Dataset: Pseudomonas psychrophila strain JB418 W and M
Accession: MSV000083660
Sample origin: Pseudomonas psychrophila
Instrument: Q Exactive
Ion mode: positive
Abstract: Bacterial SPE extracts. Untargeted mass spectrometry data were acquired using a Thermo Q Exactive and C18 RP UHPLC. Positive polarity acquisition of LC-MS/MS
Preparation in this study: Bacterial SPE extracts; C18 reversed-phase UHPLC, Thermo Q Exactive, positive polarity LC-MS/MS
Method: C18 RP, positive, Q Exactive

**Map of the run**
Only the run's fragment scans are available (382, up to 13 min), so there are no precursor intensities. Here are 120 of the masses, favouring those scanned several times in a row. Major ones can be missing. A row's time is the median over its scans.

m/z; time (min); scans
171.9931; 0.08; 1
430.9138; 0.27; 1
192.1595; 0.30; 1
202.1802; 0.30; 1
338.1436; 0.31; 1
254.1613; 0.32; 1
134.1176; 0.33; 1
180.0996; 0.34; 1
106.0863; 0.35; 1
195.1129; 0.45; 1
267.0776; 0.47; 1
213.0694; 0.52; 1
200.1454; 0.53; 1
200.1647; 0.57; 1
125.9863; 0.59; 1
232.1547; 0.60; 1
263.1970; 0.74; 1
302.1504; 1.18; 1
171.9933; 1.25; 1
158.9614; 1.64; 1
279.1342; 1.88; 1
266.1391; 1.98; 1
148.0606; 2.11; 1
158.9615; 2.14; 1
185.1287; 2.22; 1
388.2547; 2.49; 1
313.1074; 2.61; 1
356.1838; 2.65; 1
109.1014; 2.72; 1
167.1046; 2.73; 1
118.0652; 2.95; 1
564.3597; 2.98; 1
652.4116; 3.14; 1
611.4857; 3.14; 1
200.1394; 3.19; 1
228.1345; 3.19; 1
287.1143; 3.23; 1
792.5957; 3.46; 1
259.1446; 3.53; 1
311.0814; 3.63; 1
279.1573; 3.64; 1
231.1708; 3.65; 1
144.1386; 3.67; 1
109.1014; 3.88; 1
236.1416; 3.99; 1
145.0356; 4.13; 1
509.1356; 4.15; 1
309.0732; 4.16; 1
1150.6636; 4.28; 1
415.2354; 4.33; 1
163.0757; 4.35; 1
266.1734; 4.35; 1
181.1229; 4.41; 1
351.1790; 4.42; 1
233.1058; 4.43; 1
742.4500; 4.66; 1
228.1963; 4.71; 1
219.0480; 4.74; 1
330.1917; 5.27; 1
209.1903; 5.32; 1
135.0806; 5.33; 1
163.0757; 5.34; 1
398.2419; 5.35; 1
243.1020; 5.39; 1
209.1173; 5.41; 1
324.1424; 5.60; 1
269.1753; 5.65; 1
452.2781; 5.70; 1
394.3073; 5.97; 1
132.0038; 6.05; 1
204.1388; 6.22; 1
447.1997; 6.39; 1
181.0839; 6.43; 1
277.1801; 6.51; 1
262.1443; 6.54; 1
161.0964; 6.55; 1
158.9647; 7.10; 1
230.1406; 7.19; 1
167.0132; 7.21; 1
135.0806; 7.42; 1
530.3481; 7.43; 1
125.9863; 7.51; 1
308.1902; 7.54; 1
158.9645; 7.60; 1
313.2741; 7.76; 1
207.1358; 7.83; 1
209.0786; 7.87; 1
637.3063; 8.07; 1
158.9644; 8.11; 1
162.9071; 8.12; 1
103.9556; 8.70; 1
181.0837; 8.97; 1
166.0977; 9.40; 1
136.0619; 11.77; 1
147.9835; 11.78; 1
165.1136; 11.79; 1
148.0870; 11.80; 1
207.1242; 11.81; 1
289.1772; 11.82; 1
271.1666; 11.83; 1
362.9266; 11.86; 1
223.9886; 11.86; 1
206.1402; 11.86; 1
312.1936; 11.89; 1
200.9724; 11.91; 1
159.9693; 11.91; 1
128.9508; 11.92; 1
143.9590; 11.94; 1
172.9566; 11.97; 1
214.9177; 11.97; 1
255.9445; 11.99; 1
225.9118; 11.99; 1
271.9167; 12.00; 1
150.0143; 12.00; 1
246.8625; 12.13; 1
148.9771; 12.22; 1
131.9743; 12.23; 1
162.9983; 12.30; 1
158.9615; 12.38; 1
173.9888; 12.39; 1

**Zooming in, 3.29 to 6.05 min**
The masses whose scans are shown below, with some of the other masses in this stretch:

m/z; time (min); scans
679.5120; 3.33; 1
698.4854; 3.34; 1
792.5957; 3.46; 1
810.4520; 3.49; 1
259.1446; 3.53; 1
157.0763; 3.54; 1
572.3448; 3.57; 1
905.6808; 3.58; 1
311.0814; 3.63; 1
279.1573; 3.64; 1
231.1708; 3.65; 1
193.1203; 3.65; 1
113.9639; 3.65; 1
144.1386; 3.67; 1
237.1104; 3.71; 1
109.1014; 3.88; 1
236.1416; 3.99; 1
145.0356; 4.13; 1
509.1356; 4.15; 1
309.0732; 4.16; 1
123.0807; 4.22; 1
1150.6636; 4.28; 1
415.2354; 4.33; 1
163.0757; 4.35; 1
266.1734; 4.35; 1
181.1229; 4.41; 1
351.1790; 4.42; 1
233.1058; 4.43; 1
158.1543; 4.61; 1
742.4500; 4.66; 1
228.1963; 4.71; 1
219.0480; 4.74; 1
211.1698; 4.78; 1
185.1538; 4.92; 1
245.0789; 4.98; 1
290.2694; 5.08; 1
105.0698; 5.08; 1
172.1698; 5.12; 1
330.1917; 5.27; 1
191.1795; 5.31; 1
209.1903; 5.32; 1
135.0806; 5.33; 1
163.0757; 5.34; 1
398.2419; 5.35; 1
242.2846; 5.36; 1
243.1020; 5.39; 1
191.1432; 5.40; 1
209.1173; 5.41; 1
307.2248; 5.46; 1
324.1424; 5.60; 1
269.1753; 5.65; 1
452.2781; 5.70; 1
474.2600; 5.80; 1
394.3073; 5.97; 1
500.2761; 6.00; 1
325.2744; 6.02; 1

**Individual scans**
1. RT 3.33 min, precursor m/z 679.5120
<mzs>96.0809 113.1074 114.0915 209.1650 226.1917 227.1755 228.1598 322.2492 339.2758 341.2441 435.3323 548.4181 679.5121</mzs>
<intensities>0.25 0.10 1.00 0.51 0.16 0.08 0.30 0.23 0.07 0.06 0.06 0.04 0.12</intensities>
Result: [M+H]+ of C36H66N6O6; best candidate, uncertain: O=C1CCCCCNC(=O)CCCCCNC(=O)CCCCCNC(=O)CCCCCNC(=O)CCCCCNC(=O)CCCCCN1. A better scan would help confirm this.
Chance of each structure for C36H66N6O6 [M+H]+: O=C1CCCCCNC(=O)CCCCCNC(=O)CCCCCNC(=O)CCCCCNC(=O)CCCCCNC(=O)CCCCCN1 (0.69) | not listed (0.31)
Peak assignments: m/z 96.0809 C6H10N+ | m/z 113.1074 C6H13N2+ | m/z 114.0915 C6H12NO+ | m/z 209.1650 C12H21N2O+ | m/z 226.1917 C12H24N3O+ | m/z 227.1755 C12H23N2O2+ | m/z 228.1598 C12H22NO3+ | m/z 322.2492 C18H32N3O2+ | m/z 339.2758 C18H35N4O2+ | m/z 435.3323 C24H43N4O3+ | m/z 548.4181 C30H54N5O4+ | m/z 679.5121 C36H67N6O6+ precursor

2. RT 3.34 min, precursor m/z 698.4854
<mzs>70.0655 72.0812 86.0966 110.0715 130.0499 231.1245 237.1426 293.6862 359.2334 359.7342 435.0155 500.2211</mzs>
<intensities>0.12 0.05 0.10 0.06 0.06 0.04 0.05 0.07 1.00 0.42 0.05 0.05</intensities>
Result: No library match. No formula scored well. Fragments with one fitting formula: 130.0499 C5H8NO3+, 110.0715 C5H8N3+, 86.0966 C5H12N+, 72.0812 C4H10N+, 70.0655 C4H8N+.

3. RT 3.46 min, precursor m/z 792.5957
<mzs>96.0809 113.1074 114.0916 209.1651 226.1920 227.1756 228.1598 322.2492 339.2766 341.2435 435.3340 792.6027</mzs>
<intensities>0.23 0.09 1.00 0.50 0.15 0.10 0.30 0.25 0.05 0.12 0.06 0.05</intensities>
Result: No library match. No formula scored well. Fragments with one fitting formula: 114.0916 C6H12NO+, 113.1074 C6H13N2+, 96.0809 C6H10N+.

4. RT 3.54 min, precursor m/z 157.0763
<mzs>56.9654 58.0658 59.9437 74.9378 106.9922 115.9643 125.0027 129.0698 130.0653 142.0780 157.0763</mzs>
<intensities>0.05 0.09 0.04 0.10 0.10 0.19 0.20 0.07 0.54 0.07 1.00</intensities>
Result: Tentative composition C10H9N2+.

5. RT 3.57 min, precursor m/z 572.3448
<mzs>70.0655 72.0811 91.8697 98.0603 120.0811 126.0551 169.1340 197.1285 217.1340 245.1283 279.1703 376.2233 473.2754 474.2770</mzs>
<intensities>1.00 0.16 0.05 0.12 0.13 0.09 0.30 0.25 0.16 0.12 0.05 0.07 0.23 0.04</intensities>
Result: Tentatively CC(C)CC(NC(=O)C(Cc1ccccc1)NC(=O)C1CCCN1C(=O)C1CCCN1C(=O)C(N)C(C)C)C(=O)O or a related isomer (C30H45N5O6, [M+H]+).
Peak assignments: m/z 70.0655 C4H8N+ | m/z 72.0811 C4H10N+ | m/z 98.0603 C5H8NO+ | m/z 120.0811 C8H10N+ | m/z 126.0551 C6H8NO2+ | m/z 169.1340 C9H17N2O+ | m/z 197.1285 C10H17N2O2+ | m/z 217.1340 C13H17N2O+ | m/z 245.1283 C14H17N2O2+ | m/z 279.1703 C15H23N2O3+ | m/z 376.2233 C20H30N3O4+ | m/z 473.2754 C25H37N4O5+ (loss of C5H9NO)

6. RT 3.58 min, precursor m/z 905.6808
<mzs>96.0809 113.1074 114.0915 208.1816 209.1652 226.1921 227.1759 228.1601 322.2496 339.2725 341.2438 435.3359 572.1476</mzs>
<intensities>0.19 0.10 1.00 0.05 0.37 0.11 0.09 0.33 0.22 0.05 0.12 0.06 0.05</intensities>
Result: Tentative composition C48H89N8O8+. Another ion of the same compound would help confirm this.
Peak assignments: m/z 96.0809 C6H10N+ | m/z 113.1074 C6H13N2+ | m/z 114.0915 C6H12NO+ | m/z 208.1816 C12H22N3+ | m/z 209.1652 C12H21N2O+ | m/z 226.1921 C12H24N3O+ | m/z 227.1759 C12H23N2O2+ | m/z 228.1601 C12H22NO3+ | m/z 322.2496 C18H32N3O2+ | m/z 339.2725 C13H35N6O4+

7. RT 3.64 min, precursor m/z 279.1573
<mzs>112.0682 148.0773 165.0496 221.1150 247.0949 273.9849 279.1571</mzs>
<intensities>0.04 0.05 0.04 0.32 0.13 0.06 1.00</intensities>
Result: Tentative composition C14H24NaO4+.

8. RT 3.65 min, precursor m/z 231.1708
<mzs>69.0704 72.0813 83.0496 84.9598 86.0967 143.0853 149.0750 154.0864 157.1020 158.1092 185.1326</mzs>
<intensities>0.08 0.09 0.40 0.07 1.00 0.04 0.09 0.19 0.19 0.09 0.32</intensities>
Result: Ion C11H23N2O3+, likely [M+H]+ of C11H22N2O3; structure open.
Chance of each structure for C11H22N2O3 [M+H]+: Leucylvaline, CC(C)CC(N)C(=O)NC(C(=O)O)C(C)C (0.13) | not listed (0.87)
Peak assignments: m/z 69.0704 C5H9+ | m/z 72.0813 C4H10N+ | m/z 83.0496 C5H7O+ | m/z 86.0967 C5H12N+ | m/z 154.0864 C8H12NO2+

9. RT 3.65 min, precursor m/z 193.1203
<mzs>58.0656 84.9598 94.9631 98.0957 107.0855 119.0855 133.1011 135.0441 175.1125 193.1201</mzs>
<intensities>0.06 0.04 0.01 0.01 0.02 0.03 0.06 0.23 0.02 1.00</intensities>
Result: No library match. No formula scored well. Fragments with one fitting formula: 133.1011 C10H13+, 119.0855 C9H11+, 107.0855 C8H11+, 58.0656 C3H8N+.

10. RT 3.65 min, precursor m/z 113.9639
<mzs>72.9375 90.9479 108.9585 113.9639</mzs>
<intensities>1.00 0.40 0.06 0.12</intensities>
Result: Likely iron adduct ion: FeC2H4NO+.

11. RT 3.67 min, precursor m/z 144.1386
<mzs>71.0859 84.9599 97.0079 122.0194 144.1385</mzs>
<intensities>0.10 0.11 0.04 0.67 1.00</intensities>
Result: Composition C8H18NO+; not identified further.

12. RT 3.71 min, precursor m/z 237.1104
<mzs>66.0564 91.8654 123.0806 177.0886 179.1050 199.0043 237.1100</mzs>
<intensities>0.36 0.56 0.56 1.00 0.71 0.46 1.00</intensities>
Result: Tentative composition C11H18NaO4+.
Peak assignments: m/z 123.0806 C8H11O+ | m/z 177.0886 C9H14NaO2+ (loss of C2H4O2) | m/z 179.1050 C9H16NaO2+ (loss of C2H2O2) | m/z 237.1100 C11H18NaO4+ precursor

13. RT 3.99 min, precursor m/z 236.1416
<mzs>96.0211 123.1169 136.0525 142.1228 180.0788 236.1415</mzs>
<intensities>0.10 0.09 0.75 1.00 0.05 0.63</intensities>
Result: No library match. No formula scored well. Fragments with one fitting formula: 142.1228 C8H16NO+.

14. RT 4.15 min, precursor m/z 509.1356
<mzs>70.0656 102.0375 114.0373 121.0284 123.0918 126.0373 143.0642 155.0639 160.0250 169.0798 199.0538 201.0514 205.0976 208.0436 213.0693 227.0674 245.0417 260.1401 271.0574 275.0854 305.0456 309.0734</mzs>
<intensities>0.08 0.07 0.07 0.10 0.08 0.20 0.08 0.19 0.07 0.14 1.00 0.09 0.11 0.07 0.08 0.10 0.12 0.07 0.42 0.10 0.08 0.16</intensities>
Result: Ion C22H29N4O4S3+, likely [M+H]+ of C22H28N4O4S3; structure open.
Peak assignments: m/z 70.0656 C4H8N+ | m/z 102.0375 C4H8NS+ | m/z 114.0373 C5H8NS+ | m/z 121.0284 C7H5O2+ | m/z 123.0918 C7H11N2+ | m/z 126.0373 C6H8NS+ | m/z 143.0642 C6H11N2S+ | m/z 155.0639 C7H11N2S+ | m/z 160.0250 C6H10NS2+ | m/z 169.0798 C8H13N2S+ | m/z 201.0514 C8H13N2S2+ | m/z 205.0976 C11H13N2O2+ | m/z 208.0436 C10H10NO2S+ | m/z 227.0674 C10H15N2S2+ | m/z 260.1401 C14H18N3O2+ | m/z 309.0734 C14H17N2O2S2+

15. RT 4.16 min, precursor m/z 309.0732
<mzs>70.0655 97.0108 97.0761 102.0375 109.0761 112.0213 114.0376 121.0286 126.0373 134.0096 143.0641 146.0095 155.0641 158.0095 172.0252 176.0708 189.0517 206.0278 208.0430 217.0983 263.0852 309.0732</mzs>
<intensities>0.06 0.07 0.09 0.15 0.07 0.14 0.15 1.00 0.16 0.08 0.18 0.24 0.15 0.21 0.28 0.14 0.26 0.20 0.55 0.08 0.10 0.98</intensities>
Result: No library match. Candidate ion formulas, none certain: C14H17N2O2S2+, score 0.76. The first would be C14H16N2O2S2 as [M+H]+. Assuming C14H17N2O2S2+: fragments: 263.0852 C13H15N2O2S+, 217.0983 C12H13N2O2+, 208.0430 C10H10NO2S+, 206.0278 C10H8NO2S+, 189.0517 C7H13N2S2+, 176.0708 C10H10NO2+, 172.0252 C7H10NS2+, 158.0095 C6H8NS2+, 155.0641 C7H11N2S+, 146.0095 C5H8NS2+, 143.0641 C6H11N2S+, 134.0096 C4H8NS2+, 126.0373 C6H8NS+, 121.0286 C7H5O2+, 114.0376 C5H8NS+, 112.0213 C5H6NS+, 109.0761 C6H9N2+, 102.0375 C4H8NS+, 97.0761 C5H9N2+, 97.0108 C5H5S+, 70.0655 C4H8N+.

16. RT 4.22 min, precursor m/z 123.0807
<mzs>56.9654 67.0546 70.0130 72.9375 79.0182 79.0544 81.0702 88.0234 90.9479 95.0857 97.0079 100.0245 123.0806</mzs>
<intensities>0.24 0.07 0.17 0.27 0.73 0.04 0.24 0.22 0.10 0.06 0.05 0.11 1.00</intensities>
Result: Ion C8H11O+, likely [M+H]+ of C8H10O; structure open.

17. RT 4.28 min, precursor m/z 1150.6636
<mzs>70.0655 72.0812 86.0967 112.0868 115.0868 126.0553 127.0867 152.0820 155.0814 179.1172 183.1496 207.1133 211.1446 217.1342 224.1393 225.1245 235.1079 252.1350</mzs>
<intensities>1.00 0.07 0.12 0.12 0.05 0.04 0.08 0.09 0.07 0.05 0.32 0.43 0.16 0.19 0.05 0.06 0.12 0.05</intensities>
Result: Tentative composition C56H88N13O13+.
Peak assignments: m/z 70.0655 C4H8N+ | m/z 72.0812 C4H10N+ | m/z 86.0967 C5H12N+ | m/z 112.0868 C5H10N3+ | m/z 115.0868 C5H11N2O+ | m/z 126.0553 C6H8NO2+ | m/z 127.0867 C6H11N2O+ | m/z 152.0820 C7H10N3O+ | m/z 155.0814 C7H11N2O2+ | m/z 183.1496 C10H19N2O+ | m/z 207.1133 C11H15N2O2+ | m/z 211.1446 C11H19N2O2+ | m/z 217.1342 C13H17N2O+ | m/z 224.1393 C11H18N3O2+ | m/z 225.1245 C11H17N2O3+ | m/z 235.1079 C12H15N2O3+ | m/z 252.1350 C12H18N3O3+

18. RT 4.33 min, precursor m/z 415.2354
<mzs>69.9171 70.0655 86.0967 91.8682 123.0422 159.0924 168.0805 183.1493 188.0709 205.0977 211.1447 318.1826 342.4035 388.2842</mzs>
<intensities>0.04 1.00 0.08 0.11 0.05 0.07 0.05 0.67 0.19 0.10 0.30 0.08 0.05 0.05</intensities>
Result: Ion C22H31N4O4+, likely [M+H]+ of C22H30N4O4; structure open.
Chance of each structure for C22H30N4O4 [M+H]+: CC(C)CC(NC(=O)C1CCCN1)C(=O)NC(Cc1c[nH]c2ccccc12)C(=O)O (0.23) | CCC(C)C(NC(=O)C1CCCN1)C(=O)NC(Cc1c[nH]c2ccccc12)C(=O)O (0.10) | not listed (0.67)
Peak assignments: m/z 70.0655 C4H8N+ | m/z 86.0967 C5H12N+ | m/z 159.0924 C10H11N2+ | m/z 168.0805 C12H10N+ | m/z 183.1493 C10H19N2O+ | m/z 188.0709 C11H10NO2+ | m/z 205.0977 C11H13N2O2+ | m/z 211.1447 C11H19N2O2+ | m/z 318.1826 C17H24N3O3+ (loss of C5H7NO)

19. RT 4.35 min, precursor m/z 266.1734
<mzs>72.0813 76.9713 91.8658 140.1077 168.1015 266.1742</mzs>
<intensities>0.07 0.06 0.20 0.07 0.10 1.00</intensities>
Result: Composition C13H25NNaO3+; not identified further. Another ion of the same compound would help confirm this.

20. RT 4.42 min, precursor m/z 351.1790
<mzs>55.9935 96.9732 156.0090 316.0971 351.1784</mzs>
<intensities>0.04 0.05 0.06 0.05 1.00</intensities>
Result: Tentative composition C17H28NaO6+. Another ion of the same compound would help confirm this.

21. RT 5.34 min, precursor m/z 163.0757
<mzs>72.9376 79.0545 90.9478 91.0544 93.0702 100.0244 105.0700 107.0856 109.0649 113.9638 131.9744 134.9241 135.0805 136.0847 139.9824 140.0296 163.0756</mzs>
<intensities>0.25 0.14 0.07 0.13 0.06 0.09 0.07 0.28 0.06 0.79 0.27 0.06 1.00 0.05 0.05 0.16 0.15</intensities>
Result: Composition C10H11O2+; not identified further. A better scan would help confirm this.
Peak assignments: m/z 79.0545 C6H7+ (loss of C4H4O2) | m/z 91.0544 C7H7+ (loss of C3H4O2) | m/z 93.0702 C7H9+ (loss of C3H2O2) | m/z 105.0700 C8H9+ (loss of C2H2O2) | m/z 107.0856 C8H11+ (loss of C2O2) | m/z 109.0649 C7H9O+ (loss of C3H2O) | m/z 135.0805 C9H11O+ (loss of CO) | m/z 163.0756 C10H11O2+ precursor

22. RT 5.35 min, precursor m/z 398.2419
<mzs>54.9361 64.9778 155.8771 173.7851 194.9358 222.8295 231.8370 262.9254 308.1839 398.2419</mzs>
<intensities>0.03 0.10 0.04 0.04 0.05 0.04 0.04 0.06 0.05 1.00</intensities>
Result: Composition C21H33N3NaO3+; not identified further. Another ion of the same compound would help confirm this.

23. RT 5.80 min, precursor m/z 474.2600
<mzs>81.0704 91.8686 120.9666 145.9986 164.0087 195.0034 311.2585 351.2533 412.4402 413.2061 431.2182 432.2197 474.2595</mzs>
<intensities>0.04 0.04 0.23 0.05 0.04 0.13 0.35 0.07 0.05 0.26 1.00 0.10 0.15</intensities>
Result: Tentatively the lipid LPE 16:1 (C21H42NO7P, [M+Na]+).
Peak assignments: m/z 81.0704 C6H9+ | m/z 145.9986 C2H6NNaO3P+ | m/z 164.0087 C2H8NNaO4P+ | m/z 195.0034 C3H9NaO6P+ | m/z 311.2585 C19H35O3+ | m/z 413.2061 C19H35NaO6P+ (loss of C2H7NO) | m/z 431.2182 C19H37NaO7P+ (loss of C2H5N) | m/z 474.2595 C21H42NNaO7P+ precursor

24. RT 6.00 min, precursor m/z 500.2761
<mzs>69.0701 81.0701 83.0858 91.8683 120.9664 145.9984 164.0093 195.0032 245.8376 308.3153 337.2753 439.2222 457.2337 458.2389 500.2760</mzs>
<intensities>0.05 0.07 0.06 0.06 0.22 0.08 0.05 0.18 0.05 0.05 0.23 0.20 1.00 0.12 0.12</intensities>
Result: Tentatively the lipid LPE 18:2 (C23H44NO7P, [M+Na]+).
Peak assignments: m/z 69.0701 C5H9+ | m/z 81.0701 C6H9+ | m/z 83.0858 C6H11+ | m/z 145.9984 C2H6NNaO3P+ | m/z 164.0093 C2H8NNaO4P+ | m/z 195.0032 C3H9NaO6P+ | m/z 337.2753 C21H37O3+ | m/z 439.2222 C21H37NaO6P+ (loss of C2H7NO) | m/z 457.2337 C21H39NaO7P+ (loss of C2H5N) | m/z 500.2760 C23H44NNaO7P+ precursor

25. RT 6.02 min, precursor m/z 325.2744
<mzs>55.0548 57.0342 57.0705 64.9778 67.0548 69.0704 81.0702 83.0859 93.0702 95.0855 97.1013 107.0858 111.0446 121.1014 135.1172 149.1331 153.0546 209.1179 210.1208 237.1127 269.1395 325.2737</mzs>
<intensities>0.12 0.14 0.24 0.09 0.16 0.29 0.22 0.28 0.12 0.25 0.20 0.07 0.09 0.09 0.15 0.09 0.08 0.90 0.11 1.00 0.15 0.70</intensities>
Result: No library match. No formula scored well. Fragments with one fitting formula: 149.1331 C11H17+, 135.1172 C10H15+, 121.1014 C9H13+, 111.0446 C6H7O2+, 107.0858 C8H11+, 97.1013 C7H13+, 95.0855 C7H11+, 93.0702 C7H9+, 83.0859 C6H11+, 81.0702 C6H9+, 69.0704 C5H9+, 67.0548 C5H7+, 57.0705 C4H9+, 57.0342 C3H5O+, 55.0548 C4H7+.

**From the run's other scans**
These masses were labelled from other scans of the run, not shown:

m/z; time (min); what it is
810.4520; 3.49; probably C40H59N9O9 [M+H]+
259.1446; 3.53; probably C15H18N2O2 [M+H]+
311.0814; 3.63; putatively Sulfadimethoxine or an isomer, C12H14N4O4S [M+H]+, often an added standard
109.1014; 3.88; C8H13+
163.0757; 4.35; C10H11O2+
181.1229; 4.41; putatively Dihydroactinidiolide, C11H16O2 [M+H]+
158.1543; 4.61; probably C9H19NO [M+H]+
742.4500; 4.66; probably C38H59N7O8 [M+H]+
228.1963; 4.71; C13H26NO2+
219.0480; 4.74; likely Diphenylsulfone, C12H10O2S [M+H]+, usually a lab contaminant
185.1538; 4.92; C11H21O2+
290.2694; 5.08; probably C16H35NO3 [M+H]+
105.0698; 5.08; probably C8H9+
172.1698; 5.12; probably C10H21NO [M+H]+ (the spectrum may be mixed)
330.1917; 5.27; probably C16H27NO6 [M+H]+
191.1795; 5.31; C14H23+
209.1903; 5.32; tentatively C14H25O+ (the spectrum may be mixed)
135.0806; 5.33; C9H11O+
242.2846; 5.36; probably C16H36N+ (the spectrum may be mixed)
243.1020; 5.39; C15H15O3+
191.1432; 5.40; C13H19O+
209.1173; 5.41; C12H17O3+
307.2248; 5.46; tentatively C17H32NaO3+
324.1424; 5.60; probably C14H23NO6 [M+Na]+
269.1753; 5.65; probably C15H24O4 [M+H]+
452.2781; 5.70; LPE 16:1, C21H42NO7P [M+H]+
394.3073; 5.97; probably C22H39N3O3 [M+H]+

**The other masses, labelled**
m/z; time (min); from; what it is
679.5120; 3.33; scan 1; tentatively O=C1CCCCCNC(=O)CCCCCNC(=O)CCCCCNC(=O)CCCCCNC(=O)CCCCCNC(=O)CCCCCN1, C36H66N6O6 [M+H]+, usually a lab contaminant
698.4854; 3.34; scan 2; unassigned
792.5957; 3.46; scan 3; unassigned
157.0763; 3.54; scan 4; tentatively C10H9N2+
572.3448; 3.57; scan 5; tentatively CC(C)CC(NC(=O)C(Cc1ccccc1)NC(=O)C1CCCN1C(=O)C1CCCN1C(=O)C(N)C(C)C)C(=O)O or an isomer, C30H45N5O6 [M+H]+
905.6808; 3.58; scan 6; tentatively C48H89N8O8+
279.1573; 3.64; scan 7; tentatively C14H24NaO4+
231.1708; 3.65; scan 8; probably C11H22N2O3 [M+H]+
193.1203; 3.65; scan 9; unassigned
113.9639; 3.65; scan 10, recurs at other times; probably an iron adduct ion (perhaps background, or a peak's tail)
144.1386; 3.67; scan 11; probably C8H18NO+
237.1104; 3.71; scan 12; tentatively C11H18NaO4+
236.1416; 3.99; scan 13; unassigned
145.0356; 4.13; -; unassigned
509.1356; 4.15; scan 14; probably C22H28N4O4S3 [M+H]+
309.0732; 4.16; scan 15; unassigned
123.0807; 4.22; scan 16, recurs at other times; probably C8H10O [M+H]+ (perhaps background, or a peak's tail)
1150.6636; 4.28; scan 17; tentatively C56H88N13O13+
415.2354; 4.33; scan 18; probably C22H30N4O4 [M+H]+
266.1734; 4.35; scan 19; probably C13H25NNaO3+
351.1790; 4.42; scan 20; tentatively C17H28NaO6+
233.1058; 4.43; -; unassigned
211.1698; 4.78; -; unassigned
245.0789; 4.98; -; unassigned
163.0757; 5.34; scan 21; probably C10H11O2+
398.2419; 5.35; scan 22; probably C21H33N3NaO3+
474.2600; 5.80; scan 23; tentatively LPE 16:1, C21H42NO7P [M+Na]+
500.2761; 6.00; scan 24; tentatively LPE 18:2, C23H44NO7P [M+Na]+
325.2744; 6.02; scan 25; unassigned